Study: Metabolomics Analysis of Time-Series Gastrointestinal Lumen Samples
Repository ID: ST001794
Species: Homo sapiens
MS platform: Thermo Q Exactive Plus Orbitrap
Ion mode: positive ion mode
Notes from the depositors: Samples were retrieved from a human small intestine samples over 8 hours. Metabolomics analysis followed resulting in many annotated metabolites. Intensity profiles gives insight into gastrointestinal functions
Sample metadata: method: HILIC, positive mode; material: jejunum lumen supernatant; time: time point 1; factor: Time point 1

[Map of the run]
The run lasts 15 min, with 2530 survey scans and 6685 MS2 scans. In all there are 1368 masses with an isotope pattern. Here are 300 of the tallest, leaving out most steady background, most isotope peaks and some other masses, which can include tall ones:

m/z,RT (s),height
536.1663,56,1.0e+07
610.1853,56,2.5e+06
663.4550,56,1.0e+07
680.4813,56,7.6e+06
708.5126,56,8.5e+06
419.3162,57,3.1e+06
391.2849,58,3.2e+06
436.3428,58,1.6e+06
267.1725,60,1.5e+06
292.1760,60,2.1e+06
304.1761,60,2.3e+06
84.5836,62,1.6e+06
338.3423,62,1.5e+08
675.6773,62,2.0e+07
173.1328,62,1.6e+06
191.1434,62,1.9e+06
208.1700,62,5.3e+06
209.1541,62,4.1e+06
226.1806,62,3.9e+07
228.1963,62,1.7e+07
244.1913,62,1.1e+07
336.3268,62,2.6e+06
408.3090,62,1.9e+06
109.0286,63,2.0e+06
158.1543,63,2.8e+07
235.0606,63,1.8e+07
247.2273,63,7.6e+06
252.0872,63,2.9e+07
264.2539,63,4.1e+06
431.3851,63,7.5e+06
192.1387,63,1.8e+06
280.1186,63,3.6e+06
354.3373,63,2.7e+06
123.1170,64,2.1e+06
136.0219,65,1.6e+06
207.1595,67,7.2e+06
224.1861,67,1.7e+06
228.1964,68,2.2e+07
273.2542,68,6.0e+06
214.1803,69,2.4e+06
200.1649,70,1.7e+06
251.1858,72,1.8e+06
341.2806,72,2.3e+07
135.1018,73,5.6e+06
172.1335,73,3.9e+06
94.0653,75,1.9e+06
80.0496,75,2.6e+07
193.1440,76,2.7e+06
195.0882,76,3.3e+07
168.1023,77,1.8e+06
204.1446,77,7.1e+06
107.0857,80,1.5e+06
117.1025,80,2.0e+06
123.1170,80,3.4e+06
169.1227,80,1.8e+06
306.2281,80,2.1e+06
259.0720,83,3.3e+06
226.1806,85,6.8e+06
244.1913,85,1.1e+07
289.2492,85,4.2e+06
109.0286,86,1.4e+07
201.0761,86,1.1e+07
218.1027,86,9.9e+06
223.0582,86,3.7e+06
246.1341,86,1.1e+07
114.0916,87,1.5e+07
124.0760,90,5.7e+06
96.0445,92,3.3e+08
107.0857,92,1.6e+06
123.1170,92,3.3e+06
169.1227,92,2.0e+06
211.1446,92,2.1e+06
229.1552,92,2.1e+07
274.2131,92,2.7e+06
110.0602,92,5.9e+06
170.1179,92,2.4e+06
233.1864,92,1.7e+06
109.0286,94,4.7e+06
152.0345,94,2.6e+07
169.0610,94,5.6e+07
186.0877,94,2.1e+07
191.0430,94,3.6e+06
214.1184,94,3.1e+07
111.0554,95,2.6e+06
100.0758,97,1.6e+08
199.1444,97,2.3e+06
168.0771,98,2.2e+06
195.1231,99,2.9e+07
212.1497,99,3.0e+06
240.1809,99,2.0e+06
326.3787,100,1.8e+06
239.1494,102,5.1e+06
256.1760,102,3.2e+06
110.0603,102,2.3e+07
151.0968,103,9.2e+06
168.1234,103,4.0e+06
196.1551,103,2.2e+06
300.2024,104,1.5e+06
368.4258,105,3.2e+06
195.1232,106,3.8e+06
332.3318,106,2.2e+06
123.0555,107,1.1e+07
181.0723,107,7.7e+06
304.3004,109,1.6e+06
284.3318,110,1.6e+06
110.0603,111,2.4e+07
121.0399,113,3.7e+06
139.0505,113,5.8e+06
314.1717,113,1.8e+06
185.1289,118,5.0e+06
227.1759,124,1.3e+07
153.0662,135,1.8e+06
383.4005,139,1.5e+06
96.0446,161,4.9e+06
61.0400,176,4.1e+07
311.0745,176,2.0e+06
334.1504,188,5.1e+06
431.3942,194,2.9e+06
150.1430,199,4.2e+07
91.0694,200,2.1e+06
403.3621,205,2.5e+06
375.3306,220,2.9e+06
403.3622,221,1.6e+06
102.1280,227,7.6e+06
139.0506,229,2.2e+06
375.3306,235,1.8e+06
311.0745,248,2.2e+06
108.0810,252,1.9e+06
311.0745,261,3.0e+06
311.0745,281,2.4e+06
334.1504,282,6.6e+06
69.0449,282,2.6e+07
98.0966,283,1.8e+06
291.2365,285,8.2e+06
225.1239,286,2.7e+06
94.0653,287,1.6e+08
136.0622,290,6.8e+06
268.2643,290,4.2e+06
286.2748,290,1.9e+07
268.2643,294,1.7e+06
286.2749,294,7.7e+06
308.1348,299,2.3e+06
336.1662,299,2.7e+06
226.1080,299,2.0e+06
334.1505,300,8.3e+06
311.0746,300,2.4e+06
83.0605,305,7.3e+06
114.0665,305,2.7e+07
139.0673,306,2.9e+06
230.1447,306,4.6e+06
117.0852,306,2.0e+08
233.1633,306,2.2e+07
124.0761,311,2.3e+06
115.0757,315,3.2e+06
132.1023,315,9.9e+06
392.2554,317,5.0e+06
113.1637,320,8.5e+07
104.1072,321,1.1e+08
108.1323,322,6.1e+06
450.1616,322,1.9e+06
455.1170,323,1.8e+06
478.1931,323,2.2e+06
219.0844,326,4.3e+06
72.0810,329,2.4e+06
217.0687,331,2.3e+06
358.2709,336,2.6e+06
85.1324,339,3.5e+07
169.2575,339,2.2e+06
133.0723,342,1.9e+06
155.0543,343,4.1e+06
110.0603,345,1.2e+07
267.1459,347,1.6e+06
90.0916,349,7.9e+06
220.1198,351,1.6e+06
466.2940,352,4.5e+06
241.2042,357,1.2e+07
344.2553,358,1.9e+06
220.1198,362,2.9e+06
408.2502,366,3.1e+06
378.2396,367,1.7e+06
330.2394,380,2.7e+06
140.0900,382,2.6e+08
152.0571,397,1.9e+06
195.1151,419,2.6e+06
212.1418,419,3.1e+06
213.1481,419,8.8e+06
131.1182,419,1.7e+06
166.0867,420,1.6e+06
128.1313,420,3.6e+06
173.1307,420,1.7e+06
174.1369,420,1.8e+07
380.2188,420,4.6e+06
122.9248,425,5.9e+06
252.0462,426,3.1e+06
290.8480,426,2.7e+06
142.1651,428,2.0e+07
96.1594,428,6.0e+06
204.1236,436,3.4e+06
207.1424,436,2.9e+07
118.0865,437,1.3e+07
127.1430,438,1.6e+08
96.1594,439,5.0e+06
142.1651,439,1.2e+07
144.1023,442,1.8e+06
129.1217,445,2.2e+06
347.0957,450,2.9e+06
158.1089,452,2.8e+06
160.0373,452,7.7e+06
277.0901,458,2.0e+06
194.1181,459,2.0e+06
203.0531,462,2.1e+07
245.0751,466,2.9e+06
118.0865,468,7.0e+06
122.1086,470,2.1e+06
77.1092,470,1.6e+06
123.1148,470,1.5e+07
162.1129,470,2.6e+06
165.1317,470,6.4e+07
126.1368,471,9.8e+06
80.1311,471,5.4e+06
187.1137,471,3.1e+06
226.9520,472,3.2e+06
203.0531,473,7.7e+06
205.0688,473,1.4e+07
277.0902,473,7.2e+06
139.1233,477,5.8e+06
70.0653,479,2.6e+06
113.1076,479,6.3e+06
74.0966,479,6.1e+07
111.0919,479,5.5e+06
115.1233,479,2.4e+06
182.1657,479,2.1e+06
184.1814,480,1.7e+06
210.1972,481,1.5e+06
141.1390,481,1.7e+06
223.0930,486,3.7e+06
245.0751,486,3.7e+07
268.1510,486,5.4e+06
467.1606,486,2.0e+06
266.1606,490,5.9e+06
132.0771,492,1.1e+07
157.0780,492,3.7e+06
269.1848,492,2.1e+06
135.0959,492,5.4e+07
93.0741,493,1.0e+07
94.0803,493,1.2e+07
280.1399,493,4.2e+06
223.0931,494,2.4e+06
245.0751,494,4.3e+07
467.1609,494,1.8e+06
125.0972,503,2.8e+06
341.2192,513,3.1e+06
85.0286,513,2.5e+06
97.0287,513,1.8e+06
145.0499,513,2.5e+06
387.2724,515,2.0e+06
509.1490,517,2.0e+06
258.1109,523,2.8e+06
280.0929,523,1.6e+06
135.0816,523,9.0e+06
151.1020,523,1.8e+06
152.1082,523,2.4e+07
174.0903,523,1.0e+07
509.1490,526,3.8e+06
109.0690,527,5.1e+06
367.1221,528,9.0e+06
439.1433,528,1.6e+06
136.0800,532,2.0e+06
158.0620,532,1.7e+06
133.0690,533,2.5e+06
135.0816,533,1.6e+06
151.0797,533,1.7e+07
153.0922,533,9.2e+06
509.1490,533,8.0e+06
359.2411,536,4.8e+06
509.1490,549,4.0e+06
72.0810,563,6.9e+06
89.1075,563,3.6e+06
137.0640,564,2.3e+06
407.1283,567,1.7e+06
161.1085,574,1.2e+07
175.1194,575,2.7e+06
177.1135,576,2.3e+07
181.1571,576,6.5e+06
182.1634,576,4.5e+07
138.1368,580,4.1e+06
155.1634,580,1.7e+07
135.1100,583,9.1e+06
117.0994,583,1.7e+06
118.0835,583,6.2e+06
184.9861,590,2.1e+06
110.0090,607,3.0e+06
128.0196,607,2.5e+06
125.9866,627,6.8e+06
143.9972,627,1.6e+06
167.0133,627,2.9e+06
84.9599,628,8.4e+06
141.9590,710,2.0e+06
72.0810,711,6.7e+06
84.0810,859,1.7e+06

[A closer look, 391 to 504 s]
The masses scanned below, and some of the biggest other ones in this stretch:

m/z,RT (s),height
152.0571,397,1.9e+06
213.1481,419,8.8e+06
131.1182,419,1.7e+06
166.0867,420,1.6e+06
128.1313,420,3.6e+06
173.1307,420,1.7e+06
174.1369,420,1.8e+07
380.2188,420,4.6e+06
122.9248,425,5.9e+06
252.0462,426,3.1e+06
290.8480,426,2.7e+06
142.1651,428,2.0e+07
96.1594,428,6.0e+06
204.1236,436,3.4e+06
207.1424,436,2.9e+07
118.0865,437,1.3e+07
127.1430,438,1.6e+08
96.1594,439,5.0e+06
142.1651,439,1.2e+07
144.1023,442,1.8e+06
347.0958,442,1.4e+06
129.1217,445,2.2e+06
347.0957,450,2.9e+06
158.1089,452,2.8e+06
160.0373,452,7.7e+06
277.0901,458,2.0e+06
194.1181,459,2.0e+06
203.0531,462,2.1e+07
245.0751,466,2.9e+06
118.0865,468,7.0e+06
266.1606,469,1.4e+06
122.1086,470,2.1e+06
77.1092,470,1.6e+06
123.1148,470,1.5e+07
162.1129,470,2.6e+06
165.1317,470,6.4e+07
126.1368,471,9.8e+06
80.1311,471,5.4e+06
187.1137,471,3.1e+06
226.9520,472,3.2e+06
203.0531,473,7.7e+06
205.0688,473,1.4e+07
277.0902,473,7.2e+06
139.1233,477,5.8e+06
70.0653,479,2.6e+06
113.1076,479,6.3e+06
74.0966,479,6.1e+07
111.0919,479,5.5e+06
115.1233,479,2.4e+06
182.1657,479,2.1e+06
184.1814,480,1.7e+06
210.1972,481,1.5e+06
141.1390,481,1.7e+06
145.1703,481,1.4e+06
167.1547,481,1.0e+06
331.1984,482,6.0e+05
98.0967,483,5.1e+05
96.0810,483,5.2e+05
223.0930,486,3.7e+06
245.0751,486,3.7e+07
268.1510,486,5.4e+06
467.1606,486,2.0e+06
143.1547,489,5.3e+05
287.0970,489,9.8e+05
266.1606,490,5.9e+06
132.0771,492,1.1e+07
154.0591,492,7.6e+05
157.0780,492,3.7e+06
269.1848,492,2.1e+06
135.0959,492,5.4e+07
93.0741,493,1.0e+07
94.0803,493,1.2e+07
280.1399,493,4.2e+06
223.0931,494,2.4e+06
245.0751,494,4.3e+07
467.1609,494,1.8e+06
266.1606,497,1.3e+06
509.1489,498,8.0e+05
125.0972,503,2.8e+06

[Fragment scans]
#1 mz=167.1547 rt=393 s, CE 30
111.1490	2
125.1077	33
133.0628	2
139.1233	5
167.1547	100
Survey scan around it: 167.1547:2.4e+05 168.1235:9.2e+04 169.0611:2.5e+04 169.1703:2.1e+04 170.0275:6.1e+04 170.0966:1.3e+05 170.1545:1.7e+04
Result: The ion is C10H19N2+. (p = 0.99).
Fragment ions: 125.1077 C7H13N2+ (C3H6 lost); 139.1233 C8H15N2+ (C2H4 lost); 167.1547 C10H19N2+ precursor

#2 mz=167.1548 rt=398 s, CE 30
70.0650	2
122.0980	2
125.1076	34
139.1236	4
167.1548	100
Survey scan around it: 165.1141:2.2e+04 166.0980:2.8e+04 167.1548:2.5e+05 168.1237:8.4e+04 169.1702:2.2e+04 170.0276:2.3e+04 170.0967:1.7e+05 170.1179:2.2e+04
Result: The ion is C10H19N2+. (p = 1.00).
Fragment ions: 70.0650 C4H8N+ (C6H11N lost); 125.1076 C7H13N2+ (C3H6 lost); 139.1236 C8H15N2+ (C2H4 lost); 167.1548 C10H19N2+ precursor

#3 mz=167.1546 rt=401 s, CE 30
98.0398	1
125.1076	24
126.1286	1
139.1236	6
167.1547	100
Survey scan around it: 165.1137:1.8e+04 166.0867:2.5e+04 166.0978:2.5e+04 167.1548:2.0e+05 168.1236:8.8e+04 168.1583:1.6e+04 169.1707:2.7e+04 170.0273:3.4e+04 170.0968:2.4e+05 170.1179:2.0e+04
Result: The ion is C10H19N2+. (p = 1.00).
Fragment ions: 125.1076 C7H13N2+ (C3H6 lost); 126.1286 C8H16N+ (C2H3N lost); 139.1236 C8H15N2+ (C2H4 lost); 167.1547 C10H19N2+ precursor

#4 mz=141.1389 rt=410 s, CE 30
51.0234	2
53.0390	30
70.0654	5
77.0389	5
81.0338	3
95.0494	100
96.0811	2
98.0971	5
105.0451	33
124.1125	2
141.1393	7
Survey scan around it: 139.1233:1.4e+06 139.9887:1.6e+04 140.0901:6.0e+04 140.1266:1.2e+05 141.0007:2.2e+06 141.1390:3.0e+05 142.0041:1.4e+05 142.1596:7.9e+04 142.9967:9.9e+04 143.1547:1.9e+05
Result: Likely formula C8H16N2 ([M+H]+, ion C8H17N2+). Some main peaks are unassigned, so the spectrum may be mixed. The spectrum may be mixed.

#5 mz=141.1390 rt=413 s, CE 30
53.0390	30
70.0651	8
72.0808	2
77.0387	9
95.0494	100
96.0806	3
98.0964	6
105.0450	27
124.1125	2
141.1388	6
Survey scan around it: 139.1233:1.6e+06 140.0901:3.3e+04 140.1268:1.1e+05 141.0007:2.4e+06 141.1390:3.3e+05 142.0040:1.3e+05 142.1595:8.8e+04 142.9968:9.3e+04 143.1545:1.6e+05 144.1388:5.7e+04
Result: Likely formula C8H16N2 ([M+H]+, ion C8H17N2+). Some main peaks are unassigned, so the spectrum may be mixed. The spectrum may be mixed.

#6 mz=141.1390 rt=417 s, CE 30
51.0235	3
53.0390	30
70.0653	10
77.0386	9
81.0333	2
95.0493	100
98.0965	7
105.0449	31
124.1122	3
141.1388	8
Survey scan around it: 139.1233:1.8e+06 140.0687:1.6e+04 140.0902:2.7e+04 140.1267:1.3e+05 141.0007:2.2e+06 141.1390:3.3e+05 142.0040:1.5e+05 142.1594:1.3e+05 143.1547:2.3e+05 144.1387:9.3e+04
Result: Likely formula C8H16N2 ([M+H]+, ion C8H17N2+). Some main peaks are unassigned, so the spectrum may be mixed. The spectrum may be mixed.

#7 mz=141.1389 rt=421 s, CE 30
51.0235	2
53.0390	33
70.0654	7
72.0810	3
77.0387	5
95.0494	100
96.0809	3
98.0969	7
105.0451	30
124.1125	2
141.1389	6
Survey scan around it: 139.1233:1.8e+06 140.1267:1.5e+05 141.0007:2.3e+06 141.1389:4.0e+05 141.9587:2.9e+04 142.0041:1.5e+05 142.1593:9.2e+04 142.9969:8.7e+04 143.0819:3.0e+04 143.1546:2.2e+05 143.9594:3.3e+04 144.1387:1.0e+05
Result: Likely formula C8H16N2 ([M+H]+, ion C8H17N2+). Some main peaks are unassigned, so the spectrum may be mixed. The spectrum may be mixed.

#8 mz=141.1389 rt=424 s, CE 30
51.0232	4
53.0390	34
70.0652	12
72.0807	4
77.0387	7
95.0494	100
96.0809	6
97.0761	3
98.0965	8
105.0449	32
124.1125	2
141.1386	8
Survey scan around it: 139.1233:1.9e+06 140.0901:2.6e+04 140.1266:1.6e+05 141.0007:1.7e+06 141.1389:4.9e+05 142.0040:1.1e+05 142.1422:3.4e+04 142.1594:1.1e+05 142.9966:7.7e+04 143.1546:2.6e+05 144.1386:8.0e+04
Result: Likely formula C8H16N2 ([M+H]+, ion C8H17N2+). Some main peaks are unassigned, so the spectrum may be mixed. The spectrum may be mixed.

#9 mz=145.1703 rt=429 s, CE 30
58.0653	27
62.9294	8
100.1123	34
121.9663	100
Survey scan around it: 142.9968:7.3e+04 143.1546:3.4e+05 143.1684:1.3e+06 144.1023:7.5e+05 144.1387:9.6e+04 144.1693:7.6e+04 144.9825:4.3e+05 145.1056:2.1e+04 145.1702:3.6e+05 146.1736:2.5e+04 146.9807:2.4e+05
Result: Ion formula probably C8H21N2+. The spectrum may be mixed.

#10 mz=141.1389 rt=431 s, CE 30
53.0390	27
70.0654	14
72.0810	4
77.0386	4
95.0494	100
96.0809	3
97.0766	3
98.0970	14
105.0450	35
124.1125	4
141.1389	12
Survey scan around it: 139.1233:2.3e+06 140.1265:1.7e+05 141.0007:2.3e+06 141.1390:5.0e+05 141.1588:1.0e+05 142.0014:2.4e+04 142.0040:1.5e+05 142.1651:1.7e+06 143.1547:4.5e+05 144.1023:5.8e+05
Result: Likely formula C8H16N2 ([M+H]+, ion C8H17N2+). Some main peaks are unassigned, so the spectrum may be mixed. The spectrum may be mixed.

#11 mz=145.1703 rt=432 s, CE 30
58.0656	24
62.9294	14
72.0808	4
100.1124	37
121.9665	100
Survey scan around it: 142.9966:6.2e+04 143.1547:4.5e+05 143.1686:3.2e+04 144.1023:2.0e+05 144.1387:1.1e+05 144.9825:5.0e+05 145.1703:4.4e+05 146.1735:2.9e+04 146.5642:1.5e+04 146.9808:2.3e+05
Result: Ion formula probably C8H21N2+. Some main peaks are unassigned, so the spectrum may be mixed. The spectrum may be mixed.

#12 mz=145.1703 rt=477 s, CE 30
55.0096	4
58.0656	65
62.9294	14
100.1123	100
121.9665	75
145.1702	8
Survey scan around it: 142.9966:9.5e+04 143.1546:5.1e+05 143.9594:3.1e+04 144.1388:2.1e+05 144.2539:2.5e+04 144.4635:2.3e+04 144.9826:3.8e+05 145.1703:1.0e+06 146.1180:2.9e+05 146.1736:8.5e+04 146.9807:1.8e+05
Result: Likely formula C8H20N2 ([M+H]+, ion C8H21N2+). (p = 0.99).
Fragment ions: 58.0656 C3H8N+ (C5H13N lost); 100.1123 C6H14N+ (C2H7N lost); 145.1702 C8H21N2+ precursor
Structure candidates for C8H20N2 [M+H]+, most likely first: 1-N,1-N,3-N,3-N-tetramethylbutane-1,3-diamine, CC(CCN(C)C)N(C)C, p=0.12; 1-N,3-N-diethylbutane-1,3-diamine, CCNCCC(C)NCC, p=0.03; not listed, p=0.85

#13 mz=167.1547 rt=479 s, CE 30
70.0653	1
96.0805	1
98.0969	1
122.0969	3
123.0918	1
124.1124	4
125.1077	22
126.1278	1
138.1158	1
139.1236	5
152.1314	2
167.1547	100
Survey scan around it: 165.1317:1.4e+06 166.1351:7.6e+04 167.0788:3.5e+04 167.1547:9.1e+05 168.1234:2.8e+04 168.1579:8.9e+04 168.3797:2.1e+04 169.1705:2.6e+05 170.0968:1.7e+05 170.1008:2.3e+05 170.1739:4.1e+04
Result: The ion is C10H19N2+. (p = 1.00).
Fragment ions: 122.0969 C8H12N+ (C2H7N lost); 124.1124 C8H14N+ (C2H5N lost); 125.1077 C7H13N2+ (C3H6 lost); 126.1278 C8H16N+ (C2H3N lost); 139.1236 C8H15N2+ (C2H4 lost); 167.1547 C10H19N2+ precursor

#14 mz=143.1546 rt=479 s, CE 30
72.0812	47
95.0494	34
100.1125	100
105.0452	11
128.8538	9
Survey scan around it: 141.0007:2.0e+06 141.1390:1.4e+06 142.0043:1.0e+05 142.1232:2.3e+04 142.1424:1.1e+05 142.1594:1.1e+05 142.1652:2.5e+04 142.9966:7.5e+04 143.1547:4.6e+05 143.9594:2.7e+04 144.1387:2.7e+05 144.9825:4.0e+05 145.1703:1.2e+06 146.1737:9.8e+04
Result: The ion is C8H19N2+. (p = 0.99).
Fragment ions: 72.0812 C4H10N+ (C4H9N lost); 100.1125 C6H14N+ (C2H5N lost)

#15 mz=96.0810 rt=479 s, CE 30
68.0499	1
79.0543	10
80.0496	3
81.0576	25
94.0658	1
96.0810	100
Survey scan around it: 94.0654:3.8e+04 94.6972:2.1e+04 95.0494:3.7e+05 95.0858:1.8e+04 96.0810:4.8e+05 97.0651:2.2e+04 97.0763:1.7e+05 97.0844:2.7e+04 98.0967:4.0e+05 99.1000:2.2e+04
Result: The ion is C6H10N+. (p = 1.00).
Fragment ions: 68.0499 C4H6N+ (C2H4 lost); 79.0543 C6H7+ (NH3 lost); 80.0496 C5H6N+ (CH4 lost); 96.0810 C6H10N+ precursor

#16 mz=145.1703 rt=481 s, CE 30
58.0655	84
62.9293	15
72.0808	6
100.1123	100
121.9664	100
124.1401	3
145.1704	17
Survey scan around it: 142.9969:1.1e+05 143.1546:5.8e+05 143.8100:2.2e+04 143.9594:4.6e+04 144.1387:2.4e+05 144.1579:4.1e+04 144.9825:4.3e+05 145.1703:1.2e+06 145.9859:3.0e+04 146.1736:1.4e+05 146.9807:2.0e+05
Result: Likely formula C8H20N2 ([M+H]+, ion C8H21N2+). (p = 0.99).
Fragment ions: 58.0655 C3H8N+ (C5H13N lost); 72.0808 C4H10N+ (C4H11N lost); 100.1123 C6H14N+ (C2H7N lost); 145.1704 C8H21N2+ precursor
Structure candidates for C8H20N2 [M+H]+, most likely first: 1-N,1-N,3-N,3-N-tetramethylbutane-1,3-diamine, CC(CCN(C)C)N(C)C, p=0.12; 1-N,3-N-diethylbutane-1,3-diamine, CCNCCC(C)NCC, p=0.03; not listed, p=0.85

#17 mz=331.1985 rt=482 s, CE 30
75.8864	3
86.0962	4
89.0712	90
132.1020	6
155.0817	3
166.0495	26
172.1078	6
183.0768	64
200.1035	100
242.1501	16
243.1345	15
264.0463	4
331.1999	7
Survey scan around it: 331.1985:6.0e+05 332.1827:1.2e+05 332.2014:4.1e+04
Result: Likely formula C14H26N4O5 ([M+H]+, ion C14H27N4O5+). (p = 0.97).
Fragment ions: 89.0712 C3H9N2O+; 132.1020 C6H14NO2+ (C8H13N3O3 lost); 166.0495 C8H8NO3+; 172.1078 C7H14N3O2+ (C7H13NO3 lost); 183.0768 C8H11N2O3+ (C6H16N2O2 lost); 200.1035 C8H14N3O3+ (C6H13NO2 lost); 242.1501 C11H20N3O3+ (C3H7NO2 lost); 243.1345 C11H19N2O4+ (C3H8N2O lost); 331.1999 C14H27N4O5+ precursor

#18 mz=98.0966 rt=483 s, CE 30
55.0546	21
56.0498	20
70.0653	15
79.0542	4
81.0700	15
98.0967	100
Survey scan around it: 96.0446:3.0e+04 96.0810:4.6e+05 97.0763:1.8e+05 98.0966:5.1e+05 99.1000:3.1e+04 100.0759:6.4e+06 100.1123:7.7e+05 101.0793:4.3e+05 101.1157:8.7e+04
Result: The ion is C6H12N+. (p = 1.00).
Fragment ions: 55.0546 C4H7+ (C2H5N lost); 56.0498 C3H6N+ (C3H6 lost); 70.0653 C4H8N+ (C2H4 lost); 81.0700 C6H9+ (NH3 lost); 98.0967 C6H12N+ precursor

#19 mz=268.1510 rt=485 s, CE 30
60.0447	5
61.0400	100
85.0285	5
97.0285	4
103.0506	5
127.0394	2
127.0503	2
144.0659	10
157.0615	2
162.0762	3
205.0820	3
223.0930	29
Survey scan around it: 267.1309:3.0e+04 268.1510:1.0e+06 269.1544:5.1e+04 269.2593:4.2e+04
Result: Level 4: C9H21N3O6 | [M+H]+.
Fragment ions: 60.0447 C2H6NO+; 85.0285 C4H5O2+; 103.0506 C3H7N2O2+ (C6H15NO4 lost); 144.0659 C6H10NO3+; 223.0930 C7H15N2O6+ (C2H7N lost)

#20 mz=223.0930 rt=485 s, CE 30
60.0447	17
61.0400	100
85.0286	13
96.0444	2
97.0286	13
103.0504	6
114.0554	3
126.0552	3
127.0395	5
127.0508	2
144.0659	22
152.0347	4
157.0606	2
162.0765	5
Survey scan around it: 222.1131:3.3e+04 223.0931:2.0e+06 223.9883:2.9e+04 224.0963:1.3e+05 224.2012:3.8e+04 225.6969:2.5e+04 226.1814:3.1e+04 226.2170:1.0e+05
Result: Elutes with scan 19, whose fragments include this mass, so it may be a piece broken off in the ion source. From this scan alone: The ion is C7H15N2O6+. (p = 1.00).
Fragment ions: 60.0447 C2H6NO+ (C5H9NO5 lost); 85.0286 C4H5O2+ (C3H10N2O4 lost); 97.0286 C5H5O2+; 103.0504 C3H7N2O2+ (C4H8O4 lost); 127.0395 C6H7O3+; 144.0659 C6H10NO3+ (CH5NO3 lost); 162.0765 C6H12NO4+ (CH3NO2 lost)

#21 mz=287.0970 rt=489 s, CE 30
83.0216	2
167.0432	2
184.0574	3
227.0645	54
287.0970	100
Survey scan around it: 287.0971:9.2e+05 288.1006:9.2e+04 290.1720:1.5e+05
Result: Likely formula C8H16N4O6 ([M+Na]+, ion C8H16N4NaO6+). (p = 0.98).
Fragment ions: 167.0432 C5H8N2NaO3+ (C3H8N2O3 lost); 184.0574 C3H10N3O6+ (C5H6NNa lost); 227.0645 C7H12N2NaO5+ (CH4N2O lost); 287.0970 C8H16N4NaO6+ precursor
Structure candidates for C8H16N4O6 [M+Na]+, most likely first: NC(=O)NC1OC(CO)C(O)C(O)C1NC(N)=O (in silico), p=0.11; CN(N=O)C(=O)NC1OC(CO)C(O)C(O)C1N (in silico), p=0.05; not listed, p=0.84

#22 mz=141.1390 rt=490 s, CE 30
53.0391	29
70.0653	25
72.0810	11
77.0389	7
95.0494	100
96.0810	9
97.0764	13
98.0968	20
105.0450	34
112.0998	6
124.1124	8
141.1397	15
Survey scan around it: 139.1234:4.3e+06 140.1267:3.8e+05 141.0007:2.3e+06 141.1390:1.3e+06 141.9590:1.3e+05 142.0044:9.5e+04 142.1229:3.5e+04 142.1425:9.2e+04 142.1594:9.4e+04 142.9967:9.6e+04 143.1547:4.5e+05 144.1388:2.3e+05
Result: Likely formula C8H16N2 ([M+H]+, ion C8H17N2+). Some main peaks are unassigned, so the spectrum may be mixed. The spectrum may be mixed.

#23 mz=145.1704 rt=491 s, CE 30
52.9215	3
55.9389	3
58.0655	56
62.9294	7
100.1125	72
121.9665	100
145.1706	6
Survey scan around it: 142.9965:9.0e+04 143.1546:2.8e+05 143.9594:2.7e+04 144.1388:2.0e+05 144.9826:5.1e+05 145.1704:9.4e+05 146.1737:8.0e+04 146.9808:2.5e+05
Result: Likely formula C8H20N2 ([M+H]+, ion C8H21N2+). (p = 0.99).
Fragment ions: 58.0655 C3H8N+ (C5H13N lost); 100.1125 C6H14N+ (C2H7N lost); 145.1706 C8H21N2+ precursor
Structure candidates for C8H20N2 [M+H]+, most likely first: 1-N,1-N,3-N,3-N-tetramethylbutane-1,3-diamine, CC(CCN(C)C)N(C)C, p=0.12; 1-N,3-N-diethylbutane-1,3-diamine, CCNCCC(C)NCC, p=0.03; not listed, p=0.85

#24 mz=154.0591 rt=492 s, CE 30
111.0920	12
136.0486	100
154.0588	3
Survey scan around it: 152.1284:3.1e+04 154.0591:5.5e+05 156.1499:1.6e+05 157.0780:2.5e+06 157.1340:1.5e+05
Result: The ion is C4H9N3NaO2+. (p = 0.99).
Fragment ions: 136.0486 C4H7N3NaO+ (H2O lost); 154.0588 C4H9N3NaO2+ precursor
Structure candidates for C4H9N3O2 [M+Na]+, most likely first: Creatine, CN(CC(=O)O)C(=N)N, p=0.16; not listed, p=0.84

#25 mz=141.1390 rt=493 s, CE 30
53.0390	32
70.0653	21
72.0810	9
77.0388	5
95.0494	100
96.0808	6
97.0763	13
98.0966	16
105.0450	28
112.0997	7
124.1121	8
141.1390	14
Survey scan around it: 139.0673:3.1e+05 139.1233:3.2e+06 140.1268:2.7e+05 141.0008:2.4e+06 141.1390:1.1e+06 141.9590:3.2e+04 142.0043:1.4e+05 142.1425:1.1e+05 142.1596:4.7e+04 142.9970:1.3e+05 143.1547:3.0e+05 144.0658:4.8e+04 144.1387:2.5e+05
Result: Likely formula C8H16N2 ([M+H]+, ion C8H17N2+). Some main peaks are unassigned, so the spectrum may be mixed. The spectrum may be mixed.

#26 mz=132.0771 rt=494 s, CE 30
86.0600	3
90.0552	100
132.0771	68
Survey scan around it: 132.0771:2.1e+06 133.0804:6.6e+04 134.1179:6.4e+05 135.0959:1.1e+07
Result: C4H9N3O2, seen as [M+H]+; assigned to Creatine, CN(CC(=O)O)C(=N)N. (p = 0.91).
Fragment ions: 90.0552 C3H8NO2+ (CH2N2 lost); 132.0771 C4H10N3O2+ precursor
Structure candidates for C4H9N3O2 [M+H]+, most likely first: Creatine, CN(CC(=O)O)C(=N)N, p=0.91; not listed, p=0.09

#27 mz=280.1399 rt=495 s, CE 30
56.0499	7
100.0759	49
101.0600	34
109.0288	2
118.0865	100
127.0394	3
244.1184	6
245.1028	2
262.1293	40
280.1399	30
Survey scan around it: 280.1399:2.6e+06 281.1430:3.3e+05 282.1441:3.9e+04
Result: Likely formula C11H21NO7 ([M+H]+, ion C11H22NO7+). (p = 1.00).
Fragment ions: 56.0499 C3H6N+; 100.0759 C5H10NO+ (C6H12O6 lost); 101.0600 C5H9O2+ (C6H13NO5 lost); 118.0865 C5H12NO2+ (C6H10O5 lost); 244.1184 C11H18NO5+ (2 H2O lost); 262.1293 C11H20NO6+ (H2O lost); 280.1399 C11H22NO7+ precursor
Structure candidates for C11H21NO7 [M+H]+, most likely first: NCCCCC(=O)OCC1OC(O)C(O)C(O)C1O (in silico), p=0.07; NCCCCC(=O)OC1OC(CO)C(O)C(O)C1O (in silico), p=0.03; NCCCCC(=O)OC1C(O)OC(CO)C(O)C1O (in silico), p=0.03; not listed, p=0.87

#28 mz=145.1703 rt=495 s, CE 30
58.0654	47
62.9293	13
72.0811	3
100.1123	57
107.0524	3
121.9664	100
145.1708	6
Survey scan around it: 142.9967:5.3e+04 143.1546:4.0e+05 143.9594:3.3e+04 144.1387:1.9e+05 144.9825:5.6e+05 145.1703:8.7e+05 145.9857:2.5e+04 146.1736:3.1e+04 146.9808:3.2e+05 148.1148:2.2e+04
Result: Likely formula C8H20N2 ([M+H]+, ion C8H21N2+). Some main peaks are unassigned, so the spectrum may be mixed.

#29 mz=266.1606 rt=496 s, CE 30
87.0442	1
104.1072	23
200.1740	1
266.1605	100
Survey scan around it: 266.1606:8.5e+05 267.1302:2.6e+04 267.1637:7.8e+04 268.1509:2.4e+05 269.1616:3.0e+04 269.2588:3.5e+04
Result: Ion formula probably C11H24NO6+. (p = 0.83).
Fragment ions: 104.1072 C5H14NO+ (C6H10O5 lost); 266.1605 C11H24NO6+ precursor
Structure candidates for C11H23NO6 [M+H]+, most likely first: 5-aminopentyl beta-mannopyranoside, NCCCCCOC1OC(CO)C(O)C(O)C1O, p=0.05; CN(C)CCCOC1OC(C(O)CO)C(O)C1O, p=0.04; 2-(hydroxymethyl)-6-(pentan-3-ylamino)oxyoxane-3,4,5-triol, CCC(CC)NOC1OC(CO)C(O)C(O)C1O, p=0.04; CC(C)NCCOC1OC(CO)C(O)C(O)C1O (in silico), p=0.03; not listed, p=0.84

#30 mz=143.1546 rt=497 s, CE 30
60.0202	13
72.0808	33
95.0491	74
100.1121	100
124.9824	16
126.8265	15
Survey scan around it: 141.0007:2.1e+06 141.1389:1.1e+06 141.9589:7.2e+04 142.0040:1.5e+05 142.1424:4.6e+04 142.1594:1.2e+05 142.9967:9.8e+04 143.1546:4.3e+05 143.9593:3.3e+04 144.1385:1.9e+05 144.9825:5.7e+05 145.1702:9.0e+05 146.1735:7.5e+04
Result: The ion is C8H19N2+. This scan alone may not settle the call. (p = 0.97).
Fragment ions: 72.0808 C4H10N+ (C4H9N lost); 100.1121 C6H14N+ (C2H5N lost)

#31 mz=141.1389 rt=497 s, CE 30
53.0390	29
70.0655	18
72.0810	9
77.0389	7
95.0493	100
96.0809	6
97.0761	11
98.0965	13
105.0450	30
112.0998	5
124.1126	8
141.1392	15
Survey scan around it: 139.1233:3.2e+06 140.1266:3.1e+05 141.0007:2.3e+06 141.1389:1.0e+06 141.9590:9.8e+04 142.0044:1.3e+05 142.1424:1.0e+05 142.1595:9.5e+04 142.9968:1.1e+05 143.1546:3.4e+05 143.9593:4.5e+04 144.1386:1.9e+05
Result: Likely formula C8H16N2 ([M+H]+, ion C8H17N2+). Some main peaks are unassigned, so the spectrum may be mixed. The spectrum may be mixed.

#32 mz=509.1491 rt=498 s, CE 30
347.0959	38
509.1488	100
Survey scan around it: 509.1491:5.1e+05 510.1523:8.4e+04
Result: Ion formula probably C18H30NaO15+. (p = 0.86).
Fragment ions: 347.0959 C12H20NaO10+ (C6H10O5 lost); 509.1488 C18H30NaO15+ precursor
Structure candidates for C18H30O15 [M+Na]+, most likely first: OCC1OC(OC2C(CO)OC(OC3C4COC(O4)C(O)C3O)C(O)C2O)C(O)C(O)C1O, p=0.13; OCC1OC(CO)(OCC23OCC4OC(CO)(OCC(O2)C(O)C3O)C(O)C4O)C(O)C1O, p=0.07; not listed, p=0.80

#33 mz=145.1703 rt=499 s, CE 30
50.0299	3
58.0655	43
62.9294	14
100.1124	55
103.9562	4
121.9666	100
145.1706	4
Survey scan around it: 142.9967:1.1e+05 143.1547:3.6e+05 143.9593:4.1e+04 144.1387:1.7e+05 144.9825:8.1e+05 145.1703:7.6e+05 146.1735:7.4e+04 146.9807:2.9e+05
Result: Likely formula C8H20N2 ([M+H]+, ion C8H21N2+). Some main peaks are unassigned, so the spectrum may be mixed. The spectrum may be mixed.

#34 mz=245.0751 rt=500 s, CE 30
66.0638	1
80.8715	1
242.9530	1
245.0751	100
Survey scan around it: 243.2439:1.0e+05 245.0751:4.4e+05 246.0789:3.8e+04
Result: The ion is C7H14N2NaO6+. This ion alone may not settle the call.

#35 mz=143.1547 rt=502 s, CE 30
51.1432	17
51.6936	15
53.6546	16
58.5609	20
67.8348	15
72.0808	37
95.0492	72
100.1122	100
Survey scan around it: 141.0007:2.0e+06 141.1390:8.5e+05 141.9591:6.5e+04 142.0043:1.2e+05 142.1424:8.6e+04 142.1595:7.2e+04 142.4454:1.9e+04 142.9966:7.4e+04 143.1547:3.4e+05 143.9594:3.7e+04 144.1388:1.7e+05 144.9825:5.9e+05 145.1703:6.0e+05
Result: The ion is C8H19N2+. Some main peaks are unassigned, so the spectrum may be mixed.

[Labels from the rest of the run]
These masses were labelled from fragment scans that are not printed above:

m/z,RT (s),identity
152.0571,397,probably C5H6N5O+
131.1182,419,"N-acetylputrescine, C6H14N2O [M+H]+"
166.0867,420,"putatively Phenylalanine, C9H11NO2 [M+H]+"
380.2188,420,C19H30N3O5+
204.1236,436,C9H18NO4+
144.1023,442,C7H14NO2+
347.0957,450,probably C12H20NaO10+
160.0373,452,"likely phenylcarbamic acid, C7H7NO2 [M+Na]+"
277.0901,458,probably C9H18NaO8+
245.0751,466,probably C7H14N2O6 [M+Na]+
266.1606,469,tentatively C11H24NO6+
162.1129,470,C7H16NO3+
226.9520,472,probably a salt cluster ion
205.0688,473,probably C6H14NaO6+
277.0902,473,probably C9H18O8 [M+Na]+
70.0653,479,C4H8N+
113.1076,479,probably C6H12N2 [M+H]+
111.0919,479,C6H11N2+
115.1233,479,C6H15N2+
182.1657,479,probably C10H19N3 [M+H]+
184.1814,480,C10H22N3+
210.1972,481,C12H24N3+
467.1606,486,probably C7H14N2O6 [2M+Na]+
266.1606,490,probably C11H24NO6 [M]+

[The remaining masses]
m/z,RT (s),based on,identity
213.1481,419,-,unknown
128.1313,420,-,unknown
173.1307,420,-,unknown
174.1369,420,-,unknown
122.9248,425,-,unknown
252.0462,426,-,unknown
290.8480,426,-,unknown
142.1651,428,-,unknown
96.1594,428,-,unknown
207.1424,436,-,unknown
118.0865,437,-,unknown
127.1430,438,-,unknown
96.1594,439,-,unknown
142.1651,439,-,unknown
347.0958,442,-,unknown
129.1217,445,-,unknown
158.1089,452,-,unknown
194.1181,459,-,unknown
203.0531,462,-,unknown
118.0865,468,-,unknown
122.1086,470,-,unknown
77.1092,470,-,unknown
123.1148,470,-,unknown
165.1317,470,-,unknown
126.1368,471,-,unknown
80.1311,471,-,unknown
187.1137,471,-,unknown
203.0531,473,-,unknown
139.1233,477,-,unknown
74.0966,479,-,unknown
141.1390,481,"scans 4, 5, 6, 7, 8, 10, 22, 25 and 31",probably C8H16N2 [M+H]+ (the spectrum may be mixed)
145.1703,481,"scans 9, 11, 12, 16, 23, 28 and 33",probably C8H20N2 [M+H]+
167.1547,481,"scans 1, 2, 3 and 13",C10H19N2+
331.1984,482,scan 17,probably C14H26N4O5 [M+H]+
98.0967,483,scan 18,C6H12N+
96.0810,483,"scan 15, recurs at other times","C6H10N+ (perhaps background, or a peak's tail)"
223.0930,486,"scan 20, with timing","C7H15N2O6+, probably an in-source fragment of the molecule that gives 268.1510 (C9H21N3O6)"
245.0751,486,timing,probably [M+Na]+ of the molecule that gives 467.1606 (C7H14N2O6)
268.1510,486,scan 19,probably C9H21N3O6 [M+H]+
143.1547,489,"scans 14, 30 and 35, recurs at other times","C8H19N2+ (perhaps background, or a peak's tail)"
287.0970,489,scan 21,probably C8H16N4O6 [M+Na]+
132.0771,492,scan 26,"Creatine, C4H9N3O2 [M+H]+"
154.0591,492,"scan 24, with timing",probably [M+Na]+ of the molecule that gives 132.0771 (Creatine)
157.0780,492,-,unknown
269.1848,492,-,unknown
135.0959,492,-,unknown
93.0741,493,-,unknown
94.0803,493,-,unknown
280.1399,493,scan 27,probably C11H21NO7 [M+H]+
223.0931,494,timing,probably [M+H]+ of the molecule that gives 245.0751 (C7H14N2O6)
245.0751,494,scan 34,"probably C7H14N2NaO6+, which with 223.0931 and 467.1609 fits [M+Na]+ of C7H14N2O6"
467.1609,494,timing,probably [2M+Na]+ of the molecule that gives 245.0751 (C7H14N2O6)
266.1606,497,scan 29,tentatively C11H24NO6+
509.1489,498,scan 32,tentatively C18H30NaO15+
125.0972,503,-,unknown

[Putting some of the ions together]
- At 486 s, 2 masses probably come from one molecule, C9H21N3O6: 268.1510 [M+H]+ and 223.0930 fragment.
- At 486 s, 2 masses probably come from one molecule, C7H14N2O6: 467.1606 [2M+Na]+ and 245.0751 [M+Na]+.
- At 492 s, 2 masses probably come from one molecule, Creatine (C4H9N3O2): 132.0771 [M+H]+ and 154.0591 [M+Na]+.
- At 494 s, 3 masses probably come from one molecule, C7H14N2O6: 245.0751 [M+Na]+, 223.0931 [M+H]+ and 467.1609 [2M+Na]+.